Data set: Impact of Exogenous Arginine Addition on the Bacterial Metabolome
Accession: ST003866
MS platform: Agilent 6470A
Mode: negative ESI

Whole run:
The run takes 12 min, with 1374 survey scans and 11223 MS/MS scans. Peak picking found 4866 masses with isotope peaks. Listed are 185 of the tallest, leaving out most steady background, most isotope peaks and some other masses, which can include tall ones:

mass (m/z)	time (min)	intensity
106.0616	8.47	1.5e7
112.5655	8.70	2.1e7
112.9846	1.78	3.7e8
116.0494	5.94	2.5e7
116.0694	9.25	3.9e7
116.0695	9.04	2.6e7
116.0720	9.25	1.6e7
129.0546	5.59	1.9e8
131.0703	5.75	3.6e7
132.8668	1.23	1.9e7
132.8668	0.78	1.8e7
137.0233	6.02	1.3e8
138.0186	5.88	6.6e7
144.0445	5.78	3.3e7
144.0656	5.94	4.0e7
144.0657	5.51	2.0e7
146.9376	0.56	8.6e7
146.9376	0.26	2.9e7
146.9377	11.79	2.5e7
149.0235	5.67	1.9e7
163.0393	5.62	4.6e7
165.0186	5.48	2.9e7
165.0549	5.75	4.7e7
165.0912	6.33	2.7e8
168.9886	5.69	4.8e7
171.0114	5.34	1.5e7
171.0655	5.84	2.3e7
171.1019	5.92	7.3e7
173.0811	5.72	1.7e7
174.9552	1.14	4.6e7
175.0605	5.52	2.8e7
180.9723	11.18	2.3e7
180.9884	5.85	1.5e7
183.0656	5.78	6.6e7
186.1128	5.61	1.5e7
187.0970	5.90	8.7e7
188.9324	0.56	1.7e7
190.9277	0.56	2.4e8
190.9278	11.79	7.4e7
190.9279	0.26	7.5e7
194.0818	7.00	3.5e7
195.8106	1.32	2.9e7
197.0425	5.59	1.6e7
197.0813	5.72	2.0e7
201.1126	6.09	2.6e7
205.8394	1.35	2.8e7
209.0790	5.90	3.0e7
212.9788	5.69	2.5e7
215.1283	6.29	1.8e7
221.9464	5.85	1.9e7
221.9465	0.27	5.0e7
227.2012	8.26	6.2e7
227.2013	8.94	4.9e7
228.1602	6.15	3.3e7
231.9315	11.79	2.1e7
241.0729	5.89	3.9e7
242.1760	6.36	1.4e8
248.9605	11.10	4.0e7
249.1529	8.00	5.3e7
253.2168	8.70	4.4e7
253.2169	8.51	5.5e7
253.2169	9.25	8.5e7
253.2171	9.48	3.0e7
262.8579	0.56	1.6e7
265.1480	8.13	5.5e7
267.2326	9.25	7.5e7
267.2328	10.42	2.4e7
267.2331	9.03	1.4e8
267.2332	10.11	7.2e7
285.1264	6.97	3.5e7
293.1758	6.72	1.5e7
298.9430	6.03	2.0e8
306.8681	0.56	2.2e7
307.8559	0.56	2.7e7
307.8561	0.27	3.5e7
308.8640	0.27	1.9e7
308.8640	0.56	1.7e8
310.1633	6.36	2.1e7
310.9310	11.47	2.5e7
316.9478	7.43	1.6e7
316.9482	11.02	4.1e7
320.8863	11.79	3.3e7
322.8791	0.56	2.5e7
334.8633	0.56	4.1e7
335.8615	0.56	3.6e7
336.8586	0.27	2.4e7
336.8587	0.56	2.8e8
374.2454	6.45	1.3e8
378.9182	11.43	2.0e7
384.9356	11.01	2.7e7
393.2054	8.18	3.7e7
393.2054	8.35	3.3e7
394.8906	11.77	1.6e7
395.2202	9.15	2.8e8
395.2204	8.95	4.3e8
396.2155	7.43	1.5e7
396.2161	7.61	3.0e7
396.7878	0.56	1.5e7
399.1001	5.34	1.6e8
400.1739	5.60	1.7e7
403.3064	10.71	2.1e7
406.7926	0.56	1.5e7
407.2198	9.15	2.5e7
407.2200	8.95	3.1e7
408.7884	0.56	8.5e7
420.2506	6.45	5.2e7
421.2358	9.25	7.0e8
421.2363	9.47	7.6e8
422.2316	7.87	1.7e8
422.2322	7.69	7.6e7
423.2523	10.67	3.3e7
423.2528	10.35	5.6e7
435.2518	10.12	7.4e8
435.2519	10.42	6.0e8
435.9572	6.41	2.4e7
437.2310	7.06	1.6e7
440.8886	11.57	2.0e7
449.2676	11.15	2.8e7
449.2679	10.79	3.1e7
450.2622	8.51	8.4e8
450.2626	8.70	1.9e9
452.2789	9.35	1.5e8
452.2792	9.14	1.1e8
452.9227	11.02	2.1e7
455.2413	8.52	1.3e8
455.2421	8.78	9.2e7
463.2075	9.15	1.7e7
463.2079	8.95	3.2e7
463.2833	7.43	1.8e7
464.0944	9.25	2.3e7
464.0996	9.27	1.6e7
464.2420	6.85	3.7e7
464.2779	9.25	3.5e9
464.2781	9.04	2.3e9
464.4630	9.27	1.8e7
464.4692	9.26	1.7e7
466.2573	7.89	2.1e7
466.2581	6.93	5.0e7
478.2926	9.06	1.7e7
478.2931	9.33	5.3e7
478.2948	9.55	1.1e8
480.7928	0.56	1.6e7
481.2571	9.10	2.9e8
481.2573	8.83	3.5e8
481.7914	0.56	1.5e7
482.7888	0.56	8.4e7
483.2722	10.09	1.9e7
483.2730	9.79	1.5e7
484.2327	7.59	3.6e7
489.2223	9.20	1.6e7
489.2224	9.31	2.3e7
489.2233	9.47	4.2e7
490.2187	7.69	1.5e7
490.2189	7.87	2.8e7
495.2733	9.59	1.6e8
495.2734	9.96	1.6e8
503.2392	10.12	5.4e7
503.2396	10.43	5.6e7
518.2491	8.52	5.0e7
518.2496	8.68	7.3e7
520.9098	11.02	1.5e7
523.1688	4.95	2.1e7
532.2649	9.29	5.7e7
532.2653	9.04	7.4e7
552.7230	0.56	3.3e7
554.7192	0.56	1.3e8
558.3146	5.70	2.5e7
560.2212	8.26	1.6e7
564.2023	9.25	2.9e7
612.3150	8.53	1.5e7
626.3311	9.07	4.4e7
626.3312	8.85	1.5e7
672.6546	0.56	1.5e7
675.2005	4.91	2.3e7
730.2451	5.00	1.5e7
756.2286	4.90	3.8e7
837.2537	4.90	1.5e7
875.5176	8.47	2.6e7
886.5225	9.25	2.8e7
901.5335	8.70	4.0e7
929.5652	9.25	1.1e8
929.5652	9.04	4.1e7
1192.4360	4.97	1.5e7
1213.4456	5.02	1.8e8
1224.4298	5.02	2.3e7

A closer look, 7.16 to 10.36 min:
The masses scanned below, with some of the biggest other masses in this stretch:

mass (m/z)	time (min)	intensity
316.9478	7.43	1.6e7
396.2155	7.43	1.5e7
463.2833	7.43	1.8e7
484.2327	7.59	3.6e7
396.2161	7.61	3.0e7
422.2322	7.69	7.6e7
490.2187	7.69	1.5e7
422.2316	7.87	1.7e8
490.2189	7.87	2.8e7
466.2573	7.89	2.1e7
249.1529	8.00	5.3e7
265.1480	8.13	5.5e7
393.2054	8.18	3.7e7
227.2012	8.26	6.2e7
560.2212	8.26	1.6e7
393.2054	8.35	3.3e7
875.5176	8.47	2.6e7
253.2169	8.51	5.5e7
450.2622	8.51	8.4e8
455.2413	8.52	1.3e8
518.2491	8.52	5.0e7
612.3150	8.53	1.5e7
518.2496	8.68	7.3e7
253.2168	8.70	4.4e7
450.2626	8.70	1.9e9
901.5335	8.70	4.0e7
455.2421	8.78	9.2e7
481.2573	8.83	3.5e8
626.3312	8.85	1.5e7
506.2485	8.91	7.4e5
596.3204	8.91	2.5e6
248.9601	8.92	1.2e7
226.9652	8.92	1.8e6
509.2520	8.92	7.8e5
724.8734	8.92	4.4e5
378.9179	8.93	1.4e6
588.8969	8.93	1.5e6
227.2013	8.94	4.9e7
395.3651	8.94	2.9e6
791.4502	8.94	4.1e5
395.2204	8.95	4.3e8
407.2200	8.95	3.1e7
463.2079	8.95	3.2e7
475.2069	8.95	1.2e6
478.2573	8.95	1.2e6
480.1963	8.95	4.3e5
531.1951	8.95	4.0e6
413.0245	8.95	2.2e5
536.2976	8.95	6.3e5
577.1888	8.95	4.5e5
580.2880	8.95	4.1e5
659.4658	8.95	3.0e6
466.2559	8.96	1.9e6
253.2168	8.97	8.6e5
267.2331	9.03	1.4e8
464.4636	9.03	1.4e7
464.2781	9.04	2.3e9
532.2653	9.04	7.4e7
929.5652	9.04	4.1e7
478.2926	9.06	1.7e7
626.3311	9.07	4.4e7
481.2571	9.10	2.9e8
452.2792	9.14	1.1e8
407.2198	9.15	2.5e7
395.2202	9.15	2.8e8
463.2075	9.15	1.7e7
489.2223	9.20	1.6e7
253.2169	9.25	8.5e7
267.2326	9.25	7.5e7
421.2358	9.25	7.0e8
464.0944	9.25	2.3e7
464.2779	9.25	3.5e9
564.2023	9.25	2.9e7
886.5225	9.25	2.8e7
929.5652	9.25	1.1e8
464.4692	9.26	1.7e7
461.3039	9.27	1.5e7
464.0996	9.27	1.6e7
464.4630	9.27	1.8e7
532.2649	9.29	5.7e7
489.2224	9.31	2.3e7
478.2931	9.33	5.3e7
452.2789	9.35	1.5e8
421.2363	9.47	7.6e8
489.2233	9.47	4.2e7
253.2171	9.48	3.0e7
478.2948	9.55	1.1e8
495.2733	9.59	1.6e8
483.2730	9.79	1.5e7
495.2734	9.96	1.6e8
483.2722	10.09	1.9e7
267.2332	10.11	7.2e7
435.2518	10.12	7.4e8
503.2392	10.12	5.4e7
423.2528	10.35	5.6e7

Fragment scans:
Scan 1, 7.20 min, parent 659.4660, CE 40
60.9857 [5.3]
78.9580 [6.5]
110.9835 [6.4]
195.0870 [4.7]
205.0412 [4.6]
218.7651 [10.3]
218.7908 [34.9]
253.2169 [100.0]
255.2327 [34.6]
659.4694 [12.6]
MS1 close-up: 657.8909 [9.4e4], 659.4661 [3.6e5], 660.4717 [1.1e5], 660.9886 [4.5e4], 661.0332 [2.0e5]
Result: Likely formula C36H69O8P ([M-H]-, ion C36H68O8P-). Confidence 0.96. Class: Glycerophospholipids.
Peak formulas, by exact mass: 78.9580 O3P- | 110.9835 CH4O4P- | 253.2169 C16H29O2- | 255.2327 C16H31O2-
Ranked candidates for C36H69O8P [M-H]-: CCCCC=CCCCCCCCCCC(=O)OC(COC(=O)CCCCCCCCCCCCCCC)COP(=O)(O)OC 29% | none of these 71%

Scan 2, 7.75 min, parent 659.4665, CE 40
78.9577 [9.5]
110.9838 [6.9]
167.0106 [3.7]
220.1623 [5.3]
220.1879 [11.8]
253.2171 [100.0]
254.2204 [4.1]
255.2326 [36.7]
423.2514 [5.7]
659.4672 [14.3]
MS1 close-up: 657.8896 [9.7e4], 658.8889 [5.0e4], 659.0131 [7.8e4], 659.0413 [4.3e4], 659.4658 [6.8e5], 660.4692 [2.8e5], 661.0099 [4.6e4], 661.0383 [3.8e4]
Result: Likely formula C36H69O8P ([M-H]-, ion C36H68O8P-). Confidence 0.98. Class: Glycerophospholipids.
Peak formulas, by exact mass: 78.9577 O3P- | 110.9838 CH4O4P- | 253.2171 C16H29O2- | 255.2326 C16H31O2- | 423.2514 C20H40O7P- | 659.4672 C36H68O8P- (precursor)
Ranked candidates for C36H69O8P [M-H]-: CCCCC=CCCCCCCCCCC(=O)OC(COC(=O)CCCCCCCCCCCCCCC)COP(=O)(O)OC 29% | none of these 71%

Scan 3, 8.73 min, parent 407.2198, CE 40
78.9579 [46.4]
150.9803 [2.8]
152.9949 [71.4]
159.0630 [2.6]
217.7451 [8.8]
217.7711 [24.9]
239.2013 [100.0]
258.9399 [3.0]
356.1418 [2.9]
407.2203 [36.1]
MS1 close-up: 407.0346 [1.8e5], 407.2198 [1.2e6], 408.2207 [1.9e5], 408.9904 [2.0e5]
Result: A weak lead: LPA 16:1, C19H37O7P, [M-H]-. Confidence 0.58.
Peak formulas, by exact mass: 78.9579 O3P- | 152.9949 C3H6O5P- | 239.2013 C15H27O2- | 407.2203 C19H36O7P- (precursor)

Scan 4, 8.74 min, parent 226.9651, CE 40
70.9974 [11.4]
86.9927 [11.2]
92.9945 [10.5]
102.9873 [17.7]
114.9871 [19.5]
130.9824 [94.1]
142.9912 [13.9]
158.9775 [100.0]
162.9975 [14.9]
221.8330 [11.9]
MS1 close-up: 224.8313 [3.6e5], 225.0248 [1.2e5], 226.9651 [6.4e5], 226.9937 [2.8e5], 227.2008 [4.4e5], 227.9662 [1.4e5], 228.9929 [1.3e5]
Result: Likely inorganic or metal-containing ion. This scan alone may not settle the call. Confidence 0.78. The spectrum may be mixed.

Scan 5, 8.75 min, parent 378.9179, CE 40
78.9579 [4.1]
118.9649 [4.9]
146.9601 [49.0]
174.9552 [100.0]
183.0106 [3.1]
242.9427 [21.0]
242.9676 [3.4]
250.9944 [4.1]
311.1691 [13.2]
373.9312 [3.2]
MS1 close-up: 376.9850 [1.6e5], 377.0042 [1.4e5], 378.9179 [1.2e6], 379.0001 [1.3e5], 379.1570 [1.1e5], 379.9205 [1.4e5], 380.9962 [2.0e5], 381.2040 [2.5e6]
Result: Likely inorganic or metal-containing ion. Confidence 0.80.

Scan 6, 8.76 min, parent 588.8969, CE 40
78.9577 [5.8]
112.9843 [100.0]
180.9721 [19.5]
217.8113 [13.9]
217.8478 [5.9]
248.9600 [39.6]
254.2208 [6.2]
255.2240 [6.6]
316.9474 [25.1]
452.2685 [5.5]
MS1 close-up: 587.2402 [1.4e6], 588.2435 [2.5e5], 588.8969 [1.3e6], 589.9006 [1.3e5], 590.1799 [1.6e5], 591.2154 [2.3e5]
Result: Likely inorganic or metal-containing ion. Confidence 0.80.

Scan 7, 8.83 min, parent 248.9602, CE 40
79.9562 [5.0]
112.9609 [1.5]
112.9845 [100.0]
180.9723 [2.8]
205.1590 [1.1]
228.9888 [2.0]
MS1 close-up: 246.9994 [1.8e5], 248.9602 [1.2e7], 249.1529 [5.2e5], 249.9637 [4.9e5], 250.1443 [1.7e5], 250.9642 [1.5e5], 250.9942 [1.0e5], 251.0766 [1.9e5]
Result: The ion is C10H2O6P-. May be an in-source fragment. Some main peaks are unassigned, so the spectrum may be mixed.

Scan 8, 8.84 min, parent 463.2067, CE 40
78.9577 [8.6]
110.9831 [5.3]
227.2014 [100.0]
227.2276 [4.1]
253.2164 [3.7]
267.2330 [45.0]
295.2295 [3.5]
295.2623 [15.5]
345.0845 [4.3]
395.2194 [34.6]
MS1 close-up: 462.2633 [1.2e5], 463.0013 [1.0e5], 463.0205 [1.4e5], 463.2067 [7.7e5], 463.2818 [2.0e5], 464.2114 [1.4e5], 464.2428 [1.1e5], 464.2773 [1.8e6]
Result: Likely formula C18H37O7P ([M-H+HCOONa]-, ion C19H37NaO9P-). Confidence 0.81. Class: Glycerophospholipids. Another ion of the same compound would help confirm this.
Peak formulas, by exact mass: 78.9577 O3P- | 227.2014 C14H27O2- | 267.2330 C17H31O2- | 295.2623 C17H36NaO2-

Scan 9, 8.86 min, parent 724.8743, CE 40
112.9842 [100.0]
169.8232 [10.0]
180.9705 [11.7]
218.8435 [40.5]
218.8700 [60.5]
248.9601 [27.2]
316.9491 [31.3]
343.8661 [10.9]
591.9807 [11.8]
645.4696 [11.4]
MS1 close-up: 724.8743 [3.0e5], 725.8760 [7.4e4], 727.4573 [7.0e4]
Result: Reads as salt cluster ion (C11H7O18F6Na8-). This scan alone may not settle the call. Confidence 0.85.

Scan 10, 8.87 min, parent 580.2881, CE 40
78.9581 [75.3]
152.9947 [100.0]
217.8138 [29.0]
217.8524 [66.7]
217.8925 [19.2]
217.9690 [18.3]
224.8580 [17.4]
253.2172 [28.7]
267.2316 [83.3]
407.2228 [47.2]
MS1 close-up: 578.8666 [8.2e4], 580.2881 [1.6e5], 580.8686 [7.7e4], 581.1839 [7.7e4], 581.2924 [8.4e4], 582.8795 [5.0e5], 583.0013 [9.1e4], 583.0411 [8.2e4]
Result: Likely formula C26H48NO11P ([M-H]-, ion C26H47NO11P-). Confidence 0.87. Class: Glycerophospholipids. This scan alone may not settle the call.
Peak formulas, by exact mass: 78.9581 O3P- | 152.9947 C3H6O5P- | 217.9690 C2H5NO9P- | 253.2172 C16H29O2- | 267.2316 C17H31O2-

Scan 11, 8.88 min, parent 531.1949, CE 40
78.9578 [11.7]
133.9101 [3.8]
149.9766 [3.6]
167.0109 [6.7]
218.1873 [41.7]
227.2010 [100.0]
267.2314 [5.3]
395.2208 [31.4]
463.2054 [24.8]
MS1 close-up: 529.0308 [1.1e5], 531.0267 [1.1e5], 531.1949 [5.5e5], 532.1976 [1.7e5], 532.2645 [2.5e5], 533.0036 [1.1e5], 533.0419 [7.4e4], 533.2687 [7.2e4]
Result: Candidate ion formulas, none certain: C24H37O9P2- 0.09.

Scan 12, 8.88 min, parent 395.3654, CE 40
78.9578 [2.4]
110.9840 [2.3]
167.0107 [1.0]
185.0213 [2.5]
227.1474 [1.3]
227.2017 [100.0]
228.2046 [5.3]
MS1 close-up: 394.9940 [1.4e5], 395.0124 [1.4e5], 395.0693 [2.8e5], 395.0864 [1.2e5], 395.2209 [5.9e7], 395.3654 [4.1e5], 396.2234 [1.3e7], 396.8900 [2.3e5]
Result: Candidate ion formulas, none certain: C24H47N2O2- 0.10. The spectrum may be mixed.

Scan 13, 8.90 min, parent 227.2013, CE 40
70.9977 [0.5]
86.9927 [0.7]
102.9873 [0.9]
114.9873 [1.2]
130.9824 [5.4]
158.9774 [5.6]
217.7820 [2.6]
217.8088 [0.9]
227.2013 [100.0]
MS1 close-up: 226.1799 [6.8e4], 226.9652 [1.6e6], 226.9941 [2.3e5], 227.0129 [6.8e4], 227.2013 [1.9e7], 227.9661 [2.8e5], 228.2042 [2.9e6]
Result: Tentative composition C14H27O2-. This scan alone may not settle the call.

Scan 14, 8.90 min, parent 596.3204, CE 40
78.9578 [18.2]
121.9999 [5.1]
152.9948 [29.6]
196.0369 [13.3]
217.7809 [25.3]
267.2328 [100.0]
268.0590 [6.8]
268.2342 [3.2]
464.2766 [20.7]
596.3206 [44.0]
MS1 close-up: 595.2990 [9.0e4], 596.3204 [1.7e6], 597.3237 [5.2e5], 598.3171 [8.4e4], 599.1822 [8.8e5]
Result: Likely formula C27H52NO11P ([M-H]-, ion C27H51NO11P-). Confidence 0.73. Class: Glycerophospholipids.
Peak formulas, by exact mass: 78.9578 O3P- | 121.9999 C2H5NO3P- | 152.9948 C3H6O5P- | 267.2328 C17H31O2- | 464.2766 C22H43NO7P- | 596.3206 C27H51NO11P- (precursor)

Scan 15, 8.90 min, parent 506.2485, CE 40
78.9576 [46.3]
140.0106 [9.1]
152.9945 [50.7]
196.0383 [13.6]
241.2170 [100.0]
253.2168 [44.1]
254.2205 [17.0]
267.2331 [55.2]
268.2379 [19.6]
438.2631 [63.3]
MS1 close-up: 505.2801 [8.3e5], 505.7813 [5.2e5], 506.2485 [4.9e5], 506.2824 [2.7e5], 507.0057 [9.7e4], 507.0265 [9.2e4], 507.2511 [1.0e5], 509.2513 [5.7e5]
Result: Tentative composition C23H41NO9P-. Another ion of the same compound would help confirm this. Confidence 0.55. The spectrum may be mixed.
Peak formulas, by exact mass: 78.9576 O3P- | 140.0106 C2H7NO4P- | 152.9945 C3H6O5P- | 241.2170 C15H29O2- | 253.2168 C16H29O2- | 267.2331 C17H31O2-

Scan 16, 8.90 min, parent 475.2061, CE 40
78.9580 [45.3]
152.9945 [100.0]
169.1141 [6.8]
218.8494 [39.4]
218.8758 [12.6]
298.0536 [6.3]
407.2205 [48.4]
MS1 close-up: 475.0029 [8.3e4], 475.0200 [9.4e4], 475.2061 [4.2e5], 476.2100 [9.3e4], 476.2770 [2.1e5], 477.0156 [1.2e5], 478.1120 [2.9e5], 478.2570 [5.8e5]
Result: Elutes with scan 3, and the two masses fit one molecule, C19H37O7P, as [M-H]- there and [M-H+HCOONa]- here. A weak lead: LPA 16:1, C19H37O7P, [M-H+HCOONa]-. Another ion of the same compound would help confirm this. Confidence 0.56.
Peak formulas, by exact mass: 78.9580 O3P-

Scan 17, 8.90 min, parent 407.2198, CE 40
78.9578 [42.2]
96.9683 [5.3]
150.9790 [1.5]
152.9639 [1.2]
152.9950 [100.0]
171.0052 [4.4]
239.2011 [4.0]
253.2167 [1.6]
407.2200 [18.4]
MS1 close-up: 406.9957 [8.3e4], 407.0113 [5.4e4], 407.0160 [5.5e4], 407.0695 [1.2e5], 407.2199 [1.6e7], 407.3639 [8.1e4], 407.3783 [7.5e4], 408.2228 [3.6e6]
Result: The ion is C19H36O7P-. May be an in-source fragment. Confidence 1.00.
Peak formulas, by exact mass: 78.9578 O3P- | 96.9683 H2O4P- | 152.9950 C3H6O5P- | 171.0052 C3H8O6P- | 407.2200 C19H36O7P- (precursor)

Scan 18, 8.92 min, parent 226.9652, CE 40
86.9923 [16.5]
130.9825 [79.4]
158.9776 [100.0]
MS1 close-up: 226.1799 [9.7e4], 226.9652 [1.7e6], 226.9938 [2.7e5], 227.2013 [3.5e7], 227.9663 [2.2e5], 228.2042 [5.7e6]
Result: Likely inorganic or metal-containing ion. Confidence 0.80. The spectrum may be mixed.

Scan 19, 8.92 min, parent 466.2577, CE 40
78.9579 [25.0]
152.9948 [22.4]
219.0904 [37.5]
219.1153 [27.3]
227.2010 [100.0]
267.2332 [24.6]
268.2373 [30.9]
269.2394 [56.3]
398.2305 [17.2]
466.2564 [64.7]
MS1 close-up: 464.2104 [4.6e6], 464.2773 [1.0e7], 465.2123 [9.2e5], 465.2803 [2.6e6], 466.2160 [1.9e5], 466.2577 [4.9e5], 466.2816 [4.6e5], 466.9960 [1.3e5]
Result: A weak lead: PE 16:0, C21H42NO8P, [M-H]-. Confidence 0.59. The spectrum may be mixed.
Peak formulas, by exact mass: 78.9579 O3P- | 152.9948 C3H6O5P- | 227.2010 C14H27O2- | 267.2332 C17H31O2- | 398.2305 C17H37NO7P- (loss of C4H4O) | 466.2564 C21H41NO8P- (precursor)

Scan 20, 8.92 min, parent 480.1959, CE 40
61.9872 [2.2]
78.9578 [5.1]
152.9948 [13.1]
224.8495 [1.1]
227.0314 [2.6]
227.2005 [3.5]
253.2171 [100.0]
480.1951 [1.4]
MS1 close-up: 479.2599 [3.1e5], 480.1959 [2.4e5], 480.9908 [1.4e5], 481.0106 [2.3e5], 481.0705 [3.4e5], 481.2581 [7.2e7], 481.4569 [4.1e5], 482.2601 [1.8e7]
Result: Candidate ion formulas, none certain: C20H35NO10P- 0.17.

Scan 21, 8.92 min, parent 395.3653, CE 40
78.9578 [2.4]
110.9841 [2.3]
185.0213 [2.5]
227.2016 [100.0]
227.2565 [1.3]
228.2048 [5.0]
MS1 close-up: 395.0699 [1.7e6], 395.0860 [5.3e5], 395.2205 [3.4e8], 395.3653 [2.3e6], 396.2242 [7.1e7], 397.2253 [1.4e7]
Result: Candidate ion formulas, none certain: C24H47N2O2- 0.13. The spectrum may be mixed.

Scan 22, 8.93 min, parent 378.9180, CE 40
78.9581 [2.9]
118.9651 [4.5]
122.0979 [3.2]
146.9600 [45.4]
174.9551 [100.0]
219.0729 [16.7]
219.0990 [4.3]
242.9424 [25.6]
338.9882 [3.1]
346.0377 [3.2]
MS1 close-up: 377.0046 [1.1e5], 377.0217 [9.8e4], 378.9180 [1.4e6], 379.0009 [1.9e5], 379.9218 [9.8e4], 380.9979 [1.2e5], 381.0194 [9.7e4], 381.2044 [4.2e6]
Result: Likely inorganic or metal-containing ion. Confidence 0.80.

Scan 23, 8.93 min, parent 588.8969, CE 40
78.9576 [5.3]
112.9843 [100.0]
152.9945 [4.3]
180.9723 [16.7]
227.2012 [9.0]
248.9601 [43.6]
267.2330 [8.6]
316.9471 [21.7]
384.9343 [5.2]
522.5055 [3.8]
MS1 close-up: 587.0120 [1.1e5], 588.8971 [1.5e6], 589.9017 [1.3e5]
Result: Likely inorganic or metal-containing ion. Confidence 0.80.

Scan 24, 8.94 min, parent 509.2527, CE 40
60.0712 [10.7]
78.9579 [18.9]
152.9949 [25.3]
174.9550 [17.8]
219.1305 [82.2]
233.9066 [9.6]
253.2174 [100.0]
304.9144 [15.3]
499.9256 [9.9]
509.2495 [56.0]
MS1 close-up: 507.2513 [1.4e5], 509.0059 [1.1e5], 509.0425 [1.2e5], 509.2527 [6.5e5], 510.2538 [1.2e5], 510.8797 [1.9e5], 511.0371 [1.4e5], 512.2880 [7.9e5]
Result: Tentative composition C23H42O10P-. Another ion of the same compound would help confirm this. Confidence 0.74.
Peak formulas, by exact mass: 78.9579 O3P- | 152.9949 C3H6O5P- | 253.2174 C16H29O2- | 509.2495 C23H42O10P- (precursor)

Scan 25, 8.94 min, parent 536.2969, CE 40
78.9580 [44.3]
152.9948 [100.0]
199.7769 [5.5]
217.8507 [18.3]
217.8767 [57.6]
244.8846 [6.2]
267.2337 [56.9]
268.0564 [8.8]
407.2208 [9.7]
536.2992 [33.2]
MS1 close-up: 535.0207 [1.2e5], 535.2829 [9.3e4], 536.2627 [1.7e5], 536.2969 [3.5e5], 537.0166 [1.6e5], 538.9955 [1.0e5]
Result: Likely the lipid LPS 19:1 (C25H48NO9P, [M-H]-). Confidence 0.84.
Peak formulas, by exact mass: 78.9580 O3P- | 152.9948 C3H6O5P- | 267.2337 C17H31O2- | 536.2992 C25H47NO9P- (precursor)

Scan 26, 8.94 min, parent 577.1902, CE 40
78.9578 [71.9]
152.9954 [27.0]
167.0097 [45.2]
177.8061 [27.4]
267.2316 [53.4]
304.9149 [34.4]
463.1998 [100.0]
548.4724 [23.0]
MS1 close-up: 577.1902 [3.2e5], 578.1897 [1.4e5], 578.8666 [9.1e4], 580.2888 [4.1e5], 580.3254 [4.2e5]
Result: Candidate ion formulas, none certain: C21H38O16P- 0.45.

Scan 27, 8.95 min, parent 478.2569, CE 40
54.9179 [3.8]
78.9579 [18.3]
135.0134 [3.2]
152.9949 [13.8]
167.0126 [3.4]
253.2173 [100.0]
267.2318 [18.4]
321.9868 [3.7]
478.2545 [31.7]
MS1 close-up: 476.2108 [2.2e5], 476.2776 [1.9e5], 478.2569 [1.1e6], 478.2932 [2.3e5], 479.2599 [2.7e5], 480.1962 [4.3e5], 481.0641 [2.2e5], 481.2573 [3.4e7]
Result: Likely formula C22H42NO8P ([M-H]-, ion C22H41NO8P-). Confidence 0.79.
Peak formulas, by exact mass: 78.9579 O3P- | 152.9949 C3H6O5P- | 253.2173 C16H29O2- | 267.2318 C17H31O2- | 478.2545 C22H41NO8P- (precursor)
Ranked candidates for C22H42NO8P [M-H]-: CCCCCCC=CCCCCCCCC(=O)OCCCOP(=O)(O)OCC(N)C(=O)O 9% | CCCCCCC=CCCCCCCCC(=O)OCC(O)COP(=O)(O)OCCNC=O (in silico) 5% | CCCCCC=CCCCCCCCC(=O)NCCOP(=O)(O)OCC(O)COC(C)=O 4% | CCCCC=CCCCCCCCC(=O)NCCOP(=O)(O)OCC(O)COC(=O)CC 4% | CCCC=CCCCCCCCC(=O)NCCOP(=O)(O)OCC(O)COC(=O)CCC 3% | none of these 75%

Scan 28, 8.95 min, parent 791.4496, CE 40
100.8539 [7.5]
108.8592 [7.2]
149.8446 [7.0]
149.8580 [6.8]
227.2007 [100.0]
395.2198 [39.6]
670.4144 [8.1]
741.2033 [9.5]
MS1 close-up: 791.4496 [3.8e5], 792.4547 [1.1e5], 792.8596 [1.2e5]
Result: Elutes with scan 8, and the two masses fit one molecule, C18H37O7P, as [M-H+HCOONa]- there and [2M-H]- here. That would make the ion C36H73O14P2-.
Peak formulas, by exact mass: 227.2007 C14H27O2-

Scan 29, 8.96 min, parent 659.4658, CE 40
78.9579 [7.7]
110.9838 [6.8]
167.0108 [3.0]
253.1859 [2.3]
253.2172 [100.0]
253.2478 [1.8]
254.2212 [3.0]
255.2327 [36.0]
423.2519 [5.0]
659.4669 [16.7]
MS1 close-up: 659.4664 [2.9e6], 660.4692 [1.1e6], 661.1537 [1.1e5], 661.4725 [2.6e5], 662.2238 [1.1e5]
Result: Likely formula C36H69O8P ([M-H]-, ion C36H68O8P-). Confidence 0.99.
Peak formulas, by exact mass: 78.9579 O3P- | 110.9838 CH4O4P- | 253.2172 C16H29O2- | 255.2327 C16H31O2- | 423.2519 C20H40O7P- | 659.4669 C36H68O8P- (precursor)
Ranked candidates for C36H69O8P [M-H]-: CCCCC=CCCCCCCCCCC(=O)OC(COC(=O)CCCCCCCCCCCCCCC)COP(=O)(O)OC 29% | none of these 71%

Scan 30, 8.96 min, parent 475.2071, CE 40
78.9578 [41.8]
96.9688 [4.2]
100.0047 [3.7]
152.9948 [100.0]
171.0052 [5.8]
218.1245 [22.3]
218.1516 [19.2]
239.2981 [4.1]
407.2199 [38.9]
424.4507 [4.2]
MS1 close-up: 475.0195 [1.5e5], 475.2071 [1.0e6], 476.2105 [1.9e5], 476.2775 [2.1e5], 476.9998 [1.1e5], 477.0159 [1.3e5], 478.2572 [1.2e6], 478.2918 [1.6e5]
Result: This mass peaks at the same time as that of scan 3, and the two masses fit one molecule, C19H37O7P, as [M-H]- there and [M-H+HCOONa]- here. A weak lead: LPA 16:1, C19H37O7P, [M-H+HCOONa]-. Another ion of the same compound would help confirm this. Confidence 0.52.
Peak formulas, by exact mass: 78.9578 O3P- | 96.9688 H2O4P-

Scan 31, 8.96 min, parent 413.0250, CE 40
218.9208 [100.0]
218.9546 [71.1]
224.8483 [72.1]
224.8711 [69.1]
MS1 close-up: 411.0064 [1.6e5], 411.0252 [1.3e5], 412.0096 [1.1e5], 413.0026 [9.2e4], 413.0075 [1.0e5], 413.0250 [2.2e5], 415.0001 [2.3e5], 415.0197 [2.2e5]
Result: Likely inorganic or metal-containing ion. Confidence 0.65.

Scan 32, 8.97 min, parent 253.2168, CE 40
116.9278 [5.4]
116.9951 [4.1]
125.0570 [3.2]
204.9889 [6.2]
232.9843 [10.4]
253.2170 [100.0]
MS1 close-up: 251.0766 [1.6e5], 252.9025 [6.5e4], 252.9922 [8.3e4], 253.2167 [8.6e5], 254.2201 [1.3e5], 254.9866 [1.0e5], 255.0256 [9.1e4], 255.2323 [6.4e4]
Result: Tentative composition C16H29O2-. May be an in-source fragment.

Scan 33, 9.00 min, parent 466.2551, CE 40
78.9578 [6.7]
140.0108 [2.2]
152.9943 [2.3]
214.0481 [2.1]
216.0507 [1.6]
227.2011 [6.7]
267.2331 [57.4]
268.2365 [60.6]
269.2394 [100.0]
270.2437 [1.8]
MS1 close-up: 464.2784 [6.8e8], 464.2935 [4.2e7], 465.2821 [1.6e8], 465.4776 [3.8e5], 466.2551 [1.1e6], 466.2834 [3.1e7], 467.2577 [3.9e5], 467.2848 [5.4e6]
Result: A weak lead: PE 16:0, C21H42NO8P, [M-H]-. Confidence 0.64. The spectrum may be mixed.
Peak formulas, by exact mass: 78.9578 O3P- | 227.2011 C14H27O2- | 267.2331 C17H31O2-

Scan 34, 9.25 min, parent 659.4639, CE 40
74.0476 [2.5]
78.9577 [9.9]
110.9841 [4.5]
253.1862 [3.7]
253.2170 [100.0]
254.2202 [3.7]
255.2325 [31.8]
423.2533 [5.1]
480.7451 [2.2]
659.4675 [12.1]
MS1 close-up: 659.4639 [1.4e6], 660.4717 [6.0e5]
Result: Likely formula C36H69O8P ([M-H]-, ion C36H68O8P-). Confidence 0.99. Class: Glycerophospholipids.
Peak formulas, by exact mass: 78.9577 O3P- | 110.9841 CH4O4P- | 253.2170 C16H29O2- | 255.2325 C16H31O2- | 423.2533 C20H40O7P- | 659.4675 C36H68O8P- (precursor)
Ranked candidates for C36H69O8P [M-H]-: CCCCC=CCCCCCCCCCC(=O)OC(COC(=O)CCCCCCCCCCCCCCC)COP(=O)(O)OC 29% | none of these 71%

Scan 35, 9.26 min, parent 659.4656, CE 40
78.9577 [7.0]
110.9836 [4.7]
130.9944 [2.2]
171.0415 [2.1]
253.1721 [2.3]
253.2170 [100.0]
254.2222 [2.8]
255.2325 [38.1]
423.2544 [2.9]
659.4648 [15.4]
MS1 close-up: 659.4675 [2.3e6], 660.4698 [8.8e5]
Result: Likely formula C36H69O8P ([M-H]-, ion C36H68O8P-). Confidence 0.99.
Peak formulas, by exact mass: 78.9577 O3P- | 110.9836 CH4O4P- | 253.2170 C16H29O2- | 255.2325 C16H31O2- | 659.4648 C36H68O8P- (precursor)
Ranked candidates for C36H69O8P [M-H]-: CCCCC=CCCCCCCCCCC(=O)OC(COC(=O)CCCCCCCCCCCCCCC)COP(=O)(O)OC 29% | none of these 71%

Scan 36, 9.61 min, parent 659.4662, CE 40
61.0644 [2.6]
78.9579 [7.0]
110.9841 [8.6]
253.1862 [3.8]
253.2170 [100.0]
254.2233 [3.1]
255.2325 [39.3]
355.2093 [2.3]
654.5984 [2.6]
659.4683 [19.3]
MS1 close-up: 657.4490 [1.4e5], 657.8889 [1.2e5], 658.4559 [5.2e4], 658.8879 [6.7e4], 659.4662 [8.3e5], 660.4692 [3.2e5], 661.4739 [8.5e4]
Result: Likely formula C36H69O8P ([M-H]-, ion C36H68O8P-). Confidence 0.99.
Peak formulas, by exact mass: 78.9579 O3P- | 110.9841 CH4O4P- | 253.2170 C16H29O2- | 255.2325 C16H31O2- | 659.4683 C36H68O8P- (precursor)
Ranked candidates for C36H69O8P [M-H]-: CCCCC=CCCCCCCCCCC(=O)OC(COC(=O)CCCCCCCCCCCCCCC)COP(=O)(O)OC 29% | none of these 71%

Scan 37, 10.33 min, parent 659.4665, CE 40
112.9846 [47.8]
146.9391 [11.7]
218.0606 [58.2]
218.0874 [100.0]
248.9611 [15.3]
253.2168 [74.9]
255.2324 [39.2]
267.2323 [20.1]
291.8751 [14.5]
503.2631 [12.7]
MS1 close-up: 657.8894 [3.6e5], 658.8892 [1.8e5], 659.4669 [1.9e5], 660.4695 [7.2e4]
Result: Tentative composition C36H68O8P-. Confidence 0.55.
Peak formulas, by exact mass: 253.2168 C16H29O2- | 255.2324 C16H31O2- | 267.2323 C17H31O2-
Ranked candidates for C36H69O8P [M-H]-: CCCCC=CCCCCCCCCCC(=O)OC(COC(=O)CCCCCCCCCCCCCCC)COP(=O)(O)OC 16% | CCCCCCC=CCCCCCCCC(=O)OC(COC(=O)CCCCCCCCCCCCCCC)COP(=O)(O)OC 6% | CCCCCCC=CCCCCCCCC(=O)OC(COC(=O)CCCCCCCCCCCCCC)COP(=O)(O)OCC 5% | none of these 73%

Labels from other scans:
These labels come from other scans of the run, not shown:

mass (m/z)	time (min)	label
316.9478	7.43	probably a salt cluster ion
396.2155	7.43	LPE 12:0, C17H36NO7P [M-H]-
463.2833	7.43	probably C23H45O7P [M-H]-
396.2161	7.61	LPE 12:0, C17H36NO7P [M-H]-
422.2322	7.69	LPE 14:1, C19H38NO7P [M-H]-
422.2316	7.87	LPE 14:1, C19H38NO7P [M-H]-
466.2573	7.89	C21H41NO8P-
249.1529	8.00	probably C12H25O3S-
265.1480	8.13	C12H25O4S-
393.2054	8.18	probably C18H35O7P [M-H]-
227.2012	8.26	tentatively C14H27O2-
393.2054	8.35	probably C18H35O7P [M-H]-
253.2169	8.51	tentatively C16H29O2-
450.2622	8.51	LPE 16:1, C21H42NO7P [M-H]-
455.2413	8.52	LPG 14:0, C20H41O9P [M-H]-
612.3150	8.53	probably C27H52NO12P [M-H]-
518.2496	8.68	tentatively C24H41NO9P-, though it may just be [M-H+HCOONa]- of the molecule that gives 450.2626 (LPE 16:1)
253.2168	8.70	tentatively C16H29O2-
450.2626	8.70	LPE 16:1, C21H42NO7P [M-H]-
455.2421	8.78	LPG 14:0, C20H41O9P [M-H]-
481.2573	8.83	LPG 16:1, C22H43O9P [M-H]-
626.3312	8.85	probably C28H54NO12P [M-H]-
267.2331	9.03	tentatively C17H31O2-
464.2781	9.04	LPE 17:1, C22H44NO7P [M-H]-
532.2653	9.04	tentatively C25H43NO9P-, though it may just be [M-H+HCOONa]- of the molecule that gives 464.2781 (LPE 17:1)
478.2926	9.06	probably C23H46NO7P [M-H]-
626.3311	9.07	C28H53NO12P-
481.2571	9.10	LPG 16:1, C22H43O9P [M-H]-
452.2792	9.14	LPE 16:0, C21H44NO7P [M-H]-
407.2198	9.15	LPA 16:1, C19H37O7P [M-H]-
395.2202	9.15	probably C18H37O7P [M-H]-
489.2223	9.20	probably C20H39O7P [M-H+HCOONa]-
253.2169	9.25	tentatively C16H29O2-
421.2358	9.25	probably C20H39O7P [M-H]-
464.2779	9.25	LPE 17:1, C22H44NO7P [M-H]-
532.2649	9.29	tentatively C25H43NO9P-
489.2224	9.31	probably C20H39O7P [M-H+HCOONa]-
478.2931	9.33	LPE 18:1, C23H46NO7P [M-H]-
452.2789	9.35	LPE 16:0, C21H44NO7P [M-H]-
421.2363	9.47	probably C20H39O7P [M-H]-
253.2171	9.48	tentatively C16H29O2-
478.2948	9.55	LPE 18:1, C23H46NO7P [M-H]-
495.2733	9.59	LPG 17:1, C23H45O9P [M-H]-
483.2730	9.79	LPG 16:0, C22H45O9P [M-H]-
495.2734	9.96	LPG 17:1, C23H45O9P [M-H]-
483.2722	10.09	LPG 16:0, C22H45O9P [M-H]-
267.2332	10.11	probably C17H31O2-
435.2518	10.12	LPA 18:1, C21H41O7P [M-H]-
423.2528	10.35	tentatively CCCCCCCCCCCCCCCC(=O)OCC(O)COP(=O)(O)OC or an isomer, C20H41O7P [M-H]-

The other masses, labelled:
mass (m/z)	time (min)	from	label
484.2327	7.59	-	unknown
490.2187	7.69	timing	probably [M-H+HCOONa]- of the molecule that gives 422.2322 (LPE 14:1)
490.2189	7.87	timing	probably [M-H+HCOONa]- of the molecule that gives 422.2316 (LPE 14:1)
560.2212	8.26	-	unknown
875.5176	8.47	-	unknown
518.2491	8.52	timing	probably [M-H+HCOONa]- of the molecule that gives 450.2622 (LPE 16:1)
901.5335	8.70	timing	probably [2M-H]- of the molecule that gives 450.2626 (LPE 16:1)
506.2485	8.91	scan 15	tentatively C23H41NO9P- (the spectrum may be mixed)
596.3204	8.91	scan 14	probably C27H52NO11P [M-H]-
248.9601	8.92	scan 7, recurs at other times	probably C10H2O6P- (the spectrum may be mixed) (perhaps background, or a peak's tail)
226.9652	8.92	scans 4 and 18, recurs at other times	probably an inorganic or metal-containing ion (perhaps background, or a peak's tail)
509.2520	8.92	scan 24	tentatively C23H42O10P-
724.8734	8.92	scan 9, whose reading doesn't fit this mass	unknown
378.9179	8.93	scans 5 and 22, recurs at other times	probably an inorganic or metal-containing ion (perhaps background, or a peak's tail)
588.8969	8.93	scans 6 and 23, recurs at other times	probably an inorganic or metal-containing ion (perhaps background, or a peak's tail)
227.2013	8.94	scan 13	tentatively C14H27O2-
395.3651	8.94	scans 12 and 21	unknown
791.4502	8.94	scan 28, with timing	probably [2M-H]- of the molecule that gives 463.2079 (C18H37O7P)
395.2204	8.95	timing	probably [M-H]- of the molecule that gives 463.2079 (C18H37O7P)
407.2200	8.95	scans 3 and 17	tentatively LPA 16:1, C19H37O7P [M-H]-
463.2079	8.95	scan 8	probably C18H37O7P [M-H+HCOONa]-
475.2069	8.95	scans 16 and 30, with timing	probably [M-H+HCOONa]- of the molecule that gives 407.2200 (tentatively LPA 16:1)
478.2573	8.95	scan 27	probably C22H42NO8P [M-H]-
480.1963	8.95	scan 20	unknown
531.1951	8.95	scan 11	unknown
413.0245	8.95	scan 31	probably an inorganic or metal-containing ion
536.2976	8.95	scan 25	likely LPS 19:1, C25H48NO9P [M-H]-
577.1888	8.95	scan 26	unknown
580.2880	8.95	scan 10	probably C26H48NO11P [M-H]-
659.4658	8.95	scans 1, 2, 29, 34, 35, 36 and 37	probably C36H69O8P [M-H]-
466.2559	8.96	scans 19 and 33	tentatively PE 16:0, C21H42NO8P [M-H]- (the spectrum may be mixed)
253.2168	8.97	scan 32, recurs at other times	tentatively C16H29O2- (perhaps background, or a peak's tail)
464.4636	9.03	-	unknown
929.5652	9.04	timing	probably [2M-H]- of the molecule that gives 464.2781 (LPE 17:1)
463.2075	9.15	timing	probably [M-H+HCOONa]- of the molecule that gives 395.2202 (C18H37O7P)
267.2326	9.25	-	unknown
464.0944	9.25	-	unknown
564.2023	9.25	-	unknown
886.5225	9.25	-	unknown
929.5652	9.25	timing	probably [2M-H]- of the molecule that gives 464.2779 (LPE 17:1)
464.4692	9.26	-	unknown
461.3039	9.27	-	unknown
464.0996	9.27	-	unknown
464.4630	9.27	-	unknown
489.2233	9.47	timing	probably [M-H+HCOONa]- of the molecule that gives 421.2363 (C20H39O7P)
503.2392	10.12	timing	probably [M-H+HCOONa]- of the molecule that gives 435.2518 (LPA 18:1)

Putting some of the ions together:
- At 7.69 min, 2 masses probably come from one molecule, LPE 14:1 (C19H38NO7P): 422.2322 [M-H]- and 490.2187 [M-H+HCOONa]-.
- At 7.87 min, 2 masses probably come from one molecule, LPE 14:1 (C19H38NO7P): 422.2316 [M-H]- and 490.2189 [M-H+HCOONa]-.
- At 8.51 min, 2 masses probably come from one molecule, LPE 16:1 (C21H42NO7P): 450.2622 [M-H]- and 518.2491 [M-H+HCOONa]-.
- At 8.70 min, 2 masses probably come from one molecule, LPE 16:1 (C21H42NO7P): 450.2626 [M-H]- and 901.5335 [2M-H]-.
- At 8.95 min, 2 masses probably come from one molecule, tentatively LPA 16:1 (C19H37O7P): 407.2200 [M-H]- and 475.2069 [M-H+HCOONa]-.
- At 8.95 min, 3 masses probably come from one molecule, C18H37O7P: 463.2079 [M-H+HCOONa]-, 395.2204 [M-H]- and 791.4502 [2M-H]-.
- At 9.04 min, 2 masses probably come from one molecule, LPE 17:1 (C22H44NO7P): 464.2781 [M-H]- and 929.5652 [2M-H]-.
- At 9.15 min, 2 masses probably come from one molecule, C18H37O7P: 395.2202 [M-H]- and 463.2075 [M-H+HCOONa]-.
- At 9.25 min, 2 masses probably come from one molecule, LPE 17:1 (C22H44NO7P): 464.2779 [M-H]- and 929.5652 [2M-H]-.
- At 9.47 min, 2 masses probably come from one molecule, C20H39O7P: 421.2363 [M-H]- and 489.2233 [M-H+HCOONa]-.
- At 10.12 min, 2 masses probably come from one molecule, LPA 18:1 (C21H41O7P): 435.2518 [M-H]- and 503.2392 [M-H+HCOONa]-.